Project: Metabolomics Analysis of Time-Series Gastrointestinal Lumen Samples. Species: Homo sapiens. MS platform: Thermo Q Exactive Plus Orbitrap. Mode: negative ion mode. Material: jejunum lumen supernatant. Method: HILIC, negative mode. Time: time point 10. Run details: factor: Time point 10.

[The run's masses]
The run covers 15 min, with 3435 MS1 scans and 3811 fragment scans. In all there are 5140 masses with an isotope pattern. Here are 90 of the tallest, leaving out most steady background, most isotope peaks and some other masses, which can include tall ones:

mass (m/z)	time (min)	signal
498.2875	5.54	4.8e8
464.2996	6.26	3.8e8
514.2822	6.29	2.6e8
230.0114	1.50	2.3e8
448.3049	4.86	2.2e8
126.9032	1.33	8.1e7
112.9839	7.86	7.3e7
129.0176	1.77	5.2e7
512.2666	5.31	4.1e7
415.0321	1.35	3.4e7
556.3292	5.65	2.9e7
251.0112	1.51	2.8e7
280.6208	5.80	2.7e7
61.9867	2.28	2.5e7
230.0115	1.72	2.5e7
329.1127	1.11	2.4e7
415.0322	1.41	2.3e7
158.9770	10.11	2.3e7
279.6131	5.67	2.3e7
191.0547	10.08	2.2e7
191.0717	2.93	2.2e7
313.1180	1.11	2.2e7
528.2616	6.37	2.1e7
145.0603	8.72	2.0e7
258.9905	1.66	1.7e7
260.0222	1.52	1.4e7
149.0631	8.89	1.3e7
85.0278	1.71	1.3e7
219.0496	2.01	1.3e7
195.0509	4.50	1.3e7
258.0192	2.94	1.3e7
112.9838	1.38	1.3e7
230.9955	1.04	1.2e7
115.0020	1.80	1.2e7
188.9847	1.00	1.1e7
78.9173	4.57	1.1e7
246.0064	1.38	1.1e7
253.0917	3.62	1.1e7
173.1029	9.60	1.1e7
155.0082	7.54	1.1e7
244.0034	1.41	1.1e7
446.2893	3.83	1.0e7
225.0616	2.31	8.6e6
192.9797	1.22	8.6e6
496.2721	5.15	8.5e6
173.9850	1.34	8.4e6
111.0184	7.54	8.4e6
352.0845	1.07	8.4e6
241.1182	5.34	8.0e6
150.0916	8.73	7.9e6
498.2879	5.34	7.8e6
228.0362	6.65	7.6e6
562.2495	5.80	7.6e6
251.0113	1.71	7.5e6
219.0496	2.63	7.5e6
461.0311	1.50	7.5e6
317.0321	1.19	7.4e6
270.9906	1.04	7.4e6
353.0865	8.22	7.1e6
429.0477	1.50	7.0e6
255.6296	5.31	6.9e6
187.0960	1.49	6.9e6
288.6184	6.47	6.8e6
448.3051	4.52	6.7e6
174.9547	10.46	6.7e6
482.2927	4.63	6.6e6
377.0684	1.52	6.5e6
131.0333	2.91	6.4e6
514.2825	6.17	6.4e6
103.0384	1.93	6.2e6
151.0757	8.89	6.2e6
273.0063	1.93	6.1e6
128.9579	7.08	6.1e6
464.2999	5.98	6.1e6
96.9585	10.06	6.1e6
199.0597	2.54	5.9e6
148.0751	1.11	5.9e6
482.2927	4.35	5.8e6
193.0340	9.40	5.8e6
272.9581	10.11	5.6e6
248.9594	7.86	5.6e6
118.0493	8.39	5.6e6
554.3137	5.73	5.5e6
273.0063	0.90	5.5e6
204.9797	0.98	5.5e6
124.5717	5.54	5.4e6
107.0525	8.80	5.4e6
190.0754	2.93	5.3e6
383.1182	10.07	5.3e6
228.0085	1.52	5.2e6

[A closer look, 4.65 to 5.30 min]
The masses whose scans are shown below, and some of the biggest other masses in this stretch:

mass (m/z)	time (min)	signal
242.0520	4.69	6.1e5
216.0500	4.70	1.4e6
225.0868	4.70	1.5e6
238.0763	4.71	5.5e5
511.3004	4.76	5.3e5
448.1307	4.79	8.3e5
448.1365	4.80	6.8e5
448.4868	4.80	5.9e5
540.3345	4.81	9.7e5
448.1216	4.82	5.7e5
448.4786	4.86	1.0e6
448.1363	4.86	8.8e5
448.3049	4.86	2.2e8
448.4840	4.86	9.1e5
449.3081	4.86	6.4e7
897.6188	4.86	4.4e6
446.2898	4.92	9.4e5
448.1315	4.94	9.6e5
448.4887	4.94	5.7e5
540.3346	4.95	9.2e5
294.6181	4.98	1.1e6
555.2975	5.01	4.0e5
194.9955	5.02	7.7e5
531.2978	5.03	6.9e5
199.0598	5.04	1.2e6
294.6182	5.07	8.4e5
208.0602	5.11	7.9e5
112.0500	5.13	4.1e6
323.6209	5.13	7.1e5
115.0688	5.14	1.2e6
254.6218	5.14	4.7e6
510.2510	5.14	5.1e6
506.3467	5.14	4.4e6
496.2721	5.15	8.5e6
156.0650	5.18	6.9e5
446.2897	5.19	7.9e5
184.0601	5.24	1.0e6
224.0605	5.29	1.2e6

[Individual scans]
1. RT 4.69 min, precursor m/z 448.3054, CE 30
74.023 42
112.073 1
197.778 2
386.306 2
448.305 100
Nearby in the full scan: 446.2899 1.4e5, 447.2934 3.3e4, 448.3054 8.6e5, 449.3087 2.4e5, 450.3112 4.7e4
Composition C26H42NO5-; not identified further. Confidence 1.00.
Fragment ions: 74.023 C2H4NO2-; 448.305 C26H42NO5- (precursor)

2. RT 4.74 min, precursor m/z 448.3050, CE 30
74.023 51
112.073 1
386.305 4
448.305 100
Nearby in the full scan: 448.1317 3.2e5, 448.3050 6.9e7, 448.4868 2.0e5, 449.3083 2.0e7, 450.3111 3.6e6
[M-H]- of C26H43NO5: Glycoursodeoxycholic acid, CC(CCC(=O)NCC(=O)O)C1CCC2C3C(O)CC4CC(O)CCC4(C)C3CCC12C, or an isomer much like it. Confidence 0.95. Class: Steroids and steroid derivatives.
Fragment ions: 74.023 C2H4NO2-; 448.305 C26H42NO5- (precursor)

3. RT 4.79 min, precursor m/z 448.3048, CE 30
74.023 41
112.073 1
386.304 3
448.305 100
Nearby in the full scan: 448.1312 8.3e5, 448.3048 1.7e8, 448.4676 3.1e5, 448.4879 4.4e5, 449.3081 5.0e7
[M-H]- of C26H43NO5: Glycoursodeoxycholic acid, CC(CCC(=O)NCC(=O)O)C1CCC2C3C(O)CC4CC(O)CCC4(C)C3CCC12C, or an isomer much like it. Confidence 0.95. Class: Steroids and steroid derivatives.
Fragment ions: 74.023 C2H4NO2-; 386.304 C25H40NO2-; 448.305 C26H42NO5- (precursor)

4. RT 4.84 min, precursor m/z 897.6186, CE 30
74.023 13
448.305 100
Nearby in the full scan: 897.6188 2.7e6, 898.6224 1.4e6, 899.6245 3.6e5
Elutes with scan 2, and the two masses fit one molecule, C26H43NO5, as [M-H]- there and [2M-H]- here. So this ion is probably C52H85N2O10-.
Fragment ions: 74.023 C2H4NO2-

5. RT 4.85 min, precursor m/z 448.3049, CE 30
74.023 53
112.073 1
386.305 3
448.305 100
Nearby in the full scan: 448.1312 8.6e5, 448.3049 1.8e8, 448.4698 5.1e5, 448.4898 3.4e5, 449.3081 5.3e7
[M-H]- of C26H43NO5: Glycoursodeoxycholic acid, CC(CCC(=O)NCC(=O)O)C1CCC2C3C(O)CC4CC(O)CCC4(C)C3CCC12C, or an isomer much like it. Confidence 0.95. Class: Steroids and steroid derivatives.
Fragment ions: 74.023 C2H4NO2-; 386.305 C25H40NO2-; 448.305 C26H42NO5- (precursor)

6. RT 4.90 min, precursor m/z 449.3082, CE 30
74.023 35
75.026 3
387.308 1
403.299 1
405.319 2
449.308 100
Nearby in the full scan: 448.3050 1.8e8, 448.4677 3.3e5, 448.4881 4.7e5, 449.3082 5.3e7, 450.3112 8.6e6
Likely Glycoursodeoxycholic acid, CC(CCC(=O)NCC(=O)O)C1CCC2C3C(O)CC4CC(O)CCC4(C)C3CCC12C or a close isomer (C26H43NO5, [M-H]-). Confidence 0.89. Class: Steroids and steroid derivatives. What was isolated is the M+1 isotope of that ion.

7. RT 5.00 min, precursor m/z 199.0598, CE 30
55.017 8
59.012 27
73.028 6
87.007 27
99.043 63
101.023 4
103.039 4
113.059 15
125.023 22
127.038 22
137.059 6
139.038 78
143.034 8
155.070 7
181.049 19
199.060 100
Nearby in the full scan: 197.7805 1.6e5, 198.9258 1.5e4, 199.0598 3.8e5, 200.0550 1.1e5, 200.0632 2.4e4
Precursor ion composition C9H11O5-; no structure assigned.
Fragment ions: 73.028 C3H5O2-; 87.007 C3H3O3-; 99.043 C5H7O2-; 101.023 C4H5O3-; 103.039 C4H7O3-; 113.059 C6H9O2-; 125.023 C6H5O3-; 127.038 C6H7O3-; 137.059 C8H9O2-; 139.038 C7H7O3-; 143.034 C6H7O4-; 155.070 C8H11O3-; 181.049 C9H9O4-; 199.060 C9H11O5- (precursor)

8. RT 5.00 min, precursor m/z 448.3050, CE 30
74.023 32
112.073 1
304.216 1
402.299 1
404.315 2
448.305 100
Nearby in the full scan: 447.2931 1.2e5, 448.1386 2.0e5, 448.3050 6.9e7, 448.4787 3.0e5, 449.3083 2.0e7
Composition C26H42NO5-; not identified further. Confidence 1.00. Class: Steroids and steroid derivatives.
Fragment ions: 74.023 C2H4NO2-; 404.315 C25H42NO3-; 448.305 C26H42NO5- (precursor)

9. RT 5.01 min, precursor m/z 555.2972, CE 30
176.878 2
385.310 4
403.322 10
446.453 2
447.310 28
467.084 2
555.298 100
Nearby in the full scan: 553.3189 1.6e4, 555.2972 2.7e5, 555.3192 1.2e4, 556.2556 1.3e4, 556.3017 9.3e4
Ranked ion formulas (unconfirmed): C29H47O8S-, score 0.35.

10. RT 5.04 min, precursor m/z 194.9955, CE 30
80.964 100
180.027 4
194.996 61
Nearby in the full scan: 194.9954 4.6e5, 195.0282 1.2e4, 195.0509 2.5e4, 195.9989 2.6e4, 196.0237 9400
Tentative composition C5H7O6S-. Confidence 0.64.
Fragment ions: 80.964 HO3S-; 194.996 C5H7O6S- (precursor)

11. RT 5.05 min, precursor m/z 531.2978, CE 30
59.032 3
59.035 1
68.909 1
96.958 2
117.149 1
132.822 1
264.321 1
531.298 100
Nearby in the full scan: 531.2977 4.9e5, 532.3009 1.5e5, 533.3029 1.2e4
Tentative composition C27H47O8S-.

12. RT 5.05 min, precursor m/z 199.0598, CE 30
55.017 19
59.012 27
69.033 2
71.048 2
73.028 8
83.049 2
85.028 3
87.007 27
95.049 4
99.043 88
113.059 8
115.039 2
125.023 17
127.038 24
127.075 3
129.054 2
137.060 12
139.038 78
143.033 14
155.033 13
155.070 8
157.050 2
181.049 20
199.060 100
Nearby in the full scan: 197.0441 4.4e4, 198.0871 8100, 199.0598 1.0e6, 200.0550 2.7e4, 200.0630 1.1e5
Neutral losses: H2O to 181.049, C2H4O2 to 139.038. Fragments with one fitting formula: 155.070 C8H11O3-, 87.007 C3H3O3-.

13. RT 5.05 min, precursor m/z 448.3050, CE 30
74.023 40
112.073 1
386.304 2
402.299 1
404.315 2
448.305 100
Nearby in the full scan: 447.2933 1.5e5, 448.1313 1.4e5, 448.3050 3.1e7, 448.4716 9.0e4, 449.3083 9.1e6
Composition C26H42NO5-; not identified further. Confidence 1.00.
Fragment ions: 74.023 C2H4NO2-; 386.304 C25H40NO2-; 404.315 C25H42NO3-; 448.305 C26H42NO5- (precursor)

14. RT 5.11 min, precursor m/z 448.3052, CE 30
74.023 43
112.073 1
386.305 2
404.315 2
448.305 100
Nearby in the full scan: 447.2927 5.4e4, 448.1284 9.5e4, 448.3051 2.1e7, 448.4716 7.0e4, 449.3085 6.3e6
Composition C26H42NO5-; not identified further. Confidence 1.00. Class: Steroids and steroid derivatives. May be an in-source fragment.
Fragment ions: 74.023 C2H4NO2-; 404.315 C25H42NO3-; 448.305 C26H42NO5- (precursor)

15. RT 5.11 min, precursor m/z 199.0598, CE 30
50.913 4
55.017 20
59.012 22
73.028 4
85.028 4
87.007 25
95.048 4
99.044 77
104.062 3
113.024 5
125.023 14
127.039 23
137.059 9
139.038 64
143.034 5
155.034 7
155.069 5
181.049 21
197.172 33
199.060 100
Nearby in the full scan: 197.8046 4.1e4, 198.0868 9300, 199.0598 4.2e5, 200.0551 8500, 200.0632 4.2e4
Neutral losses: H2O to 181.049, C2H4O2 to 139.038. Fragments with one fitting formula: 155.034 C7H7O4-, 113.024 C5H5O3-, 87.007 C3H3O3-, 85.028 C4H5O2-, 73.028 C3H5O2-, 59.012 C2H3O2-, 55.017 C3H3O-.

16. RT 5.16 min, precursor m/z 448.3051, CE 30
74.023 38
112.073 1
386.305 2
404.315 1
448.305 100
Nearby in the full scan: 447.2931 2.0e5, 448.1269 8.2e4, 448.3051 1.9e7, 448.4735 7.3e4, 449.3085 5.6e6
Composition C26H42NO5-; not identified further. Confidence 1.00. Class: Steroids and steroid derivatives. May be an in-source fragment.
Fragment ions: 74.023 C2H4NO2-; 386.305 C25H40NO2-; 448.305 C26H42NO5- (precursor)

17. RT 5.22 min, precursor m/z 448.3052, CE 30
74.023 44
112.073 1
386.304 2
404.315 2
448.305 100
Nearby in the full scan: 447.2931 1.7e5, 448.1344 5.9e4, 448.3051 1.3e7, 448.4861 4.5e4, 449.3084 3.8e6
Composition C26H42NO5-; not identified further. Confidence 1.00. Class: Steroids and steroid derivatives. May be an in-source fragment.
Fragment ions: 74.023 C2H4NO2-; 386.304 C25H40NO2-; 448.305 C26H42NO5- (precursor)

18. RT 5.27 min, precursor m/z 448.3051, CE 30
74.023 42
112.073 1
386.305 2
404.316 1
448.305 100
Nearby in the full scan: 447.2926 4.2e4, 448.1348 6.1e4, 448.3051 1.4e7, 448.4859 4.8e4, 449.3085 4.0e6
Composition C26H42NO5-; not identified further. Confidence 1.00. Class: Steroids and steroid derivatives.
Fragment ions: 74.023 C2H4NO2-; 386.305 C25H40NO2-; 448.305 C26H42NO5- (precursor)

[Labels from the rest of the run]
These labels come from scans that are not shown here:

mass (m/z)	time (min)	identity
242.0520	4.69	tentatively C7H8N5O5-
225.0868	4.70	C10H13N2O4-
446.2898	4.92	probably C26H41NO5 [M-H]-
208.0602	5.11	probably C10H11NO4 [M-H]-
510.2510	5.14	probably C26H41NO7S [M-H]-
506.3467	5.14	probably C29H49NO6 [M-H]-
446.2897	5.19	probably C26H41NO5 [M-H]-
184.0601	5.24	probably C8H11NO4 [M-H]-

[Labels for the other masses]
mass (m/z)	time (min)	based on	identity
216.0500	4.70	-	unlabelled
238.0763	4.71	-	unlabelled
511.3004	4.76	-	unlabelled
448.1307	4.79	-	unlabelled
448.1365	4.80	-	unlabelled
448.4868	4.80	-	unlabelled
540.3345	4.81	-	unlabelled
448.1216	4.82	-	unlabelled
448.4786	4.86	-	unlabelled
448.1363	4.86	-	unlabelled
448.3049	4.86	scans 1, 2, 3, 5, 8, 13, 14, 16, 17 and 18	Glycoursodeoxycholic acid or an isomer, C26H43NO5 [M-H]-
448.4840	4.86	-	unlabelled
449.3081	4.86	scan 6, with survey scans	probably an isotope peak of 448.3049
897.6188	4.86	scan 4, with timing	probably [2M-H]- of the molecule that gives 448.3049 (Glycoursodeoxycholic acid or an isomer)
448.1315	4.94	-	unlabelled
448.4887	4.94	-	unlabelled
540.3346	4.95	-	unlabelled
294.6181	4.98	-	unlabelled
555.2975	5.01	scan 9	unlabelled
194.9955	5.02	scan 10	tentatively C5H7O6S-
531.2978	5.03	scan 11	tentatively C27H47O8S-
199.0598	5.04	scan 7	C9H11O5-
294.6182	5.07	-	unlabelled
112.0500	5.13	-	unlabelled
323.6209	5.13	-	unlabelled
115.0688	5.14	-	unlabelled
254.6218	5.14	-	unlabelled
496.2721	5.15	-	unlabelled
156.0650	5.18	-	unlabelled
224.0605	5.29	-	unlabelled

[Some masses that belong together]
- At 4.86 min, 2 masses probably come from one molecule, Glycoursodeoxycholic acid or an isomer (C26H43NO5): 448.3049 [M-H]- and 897.6188 [2M-H]-.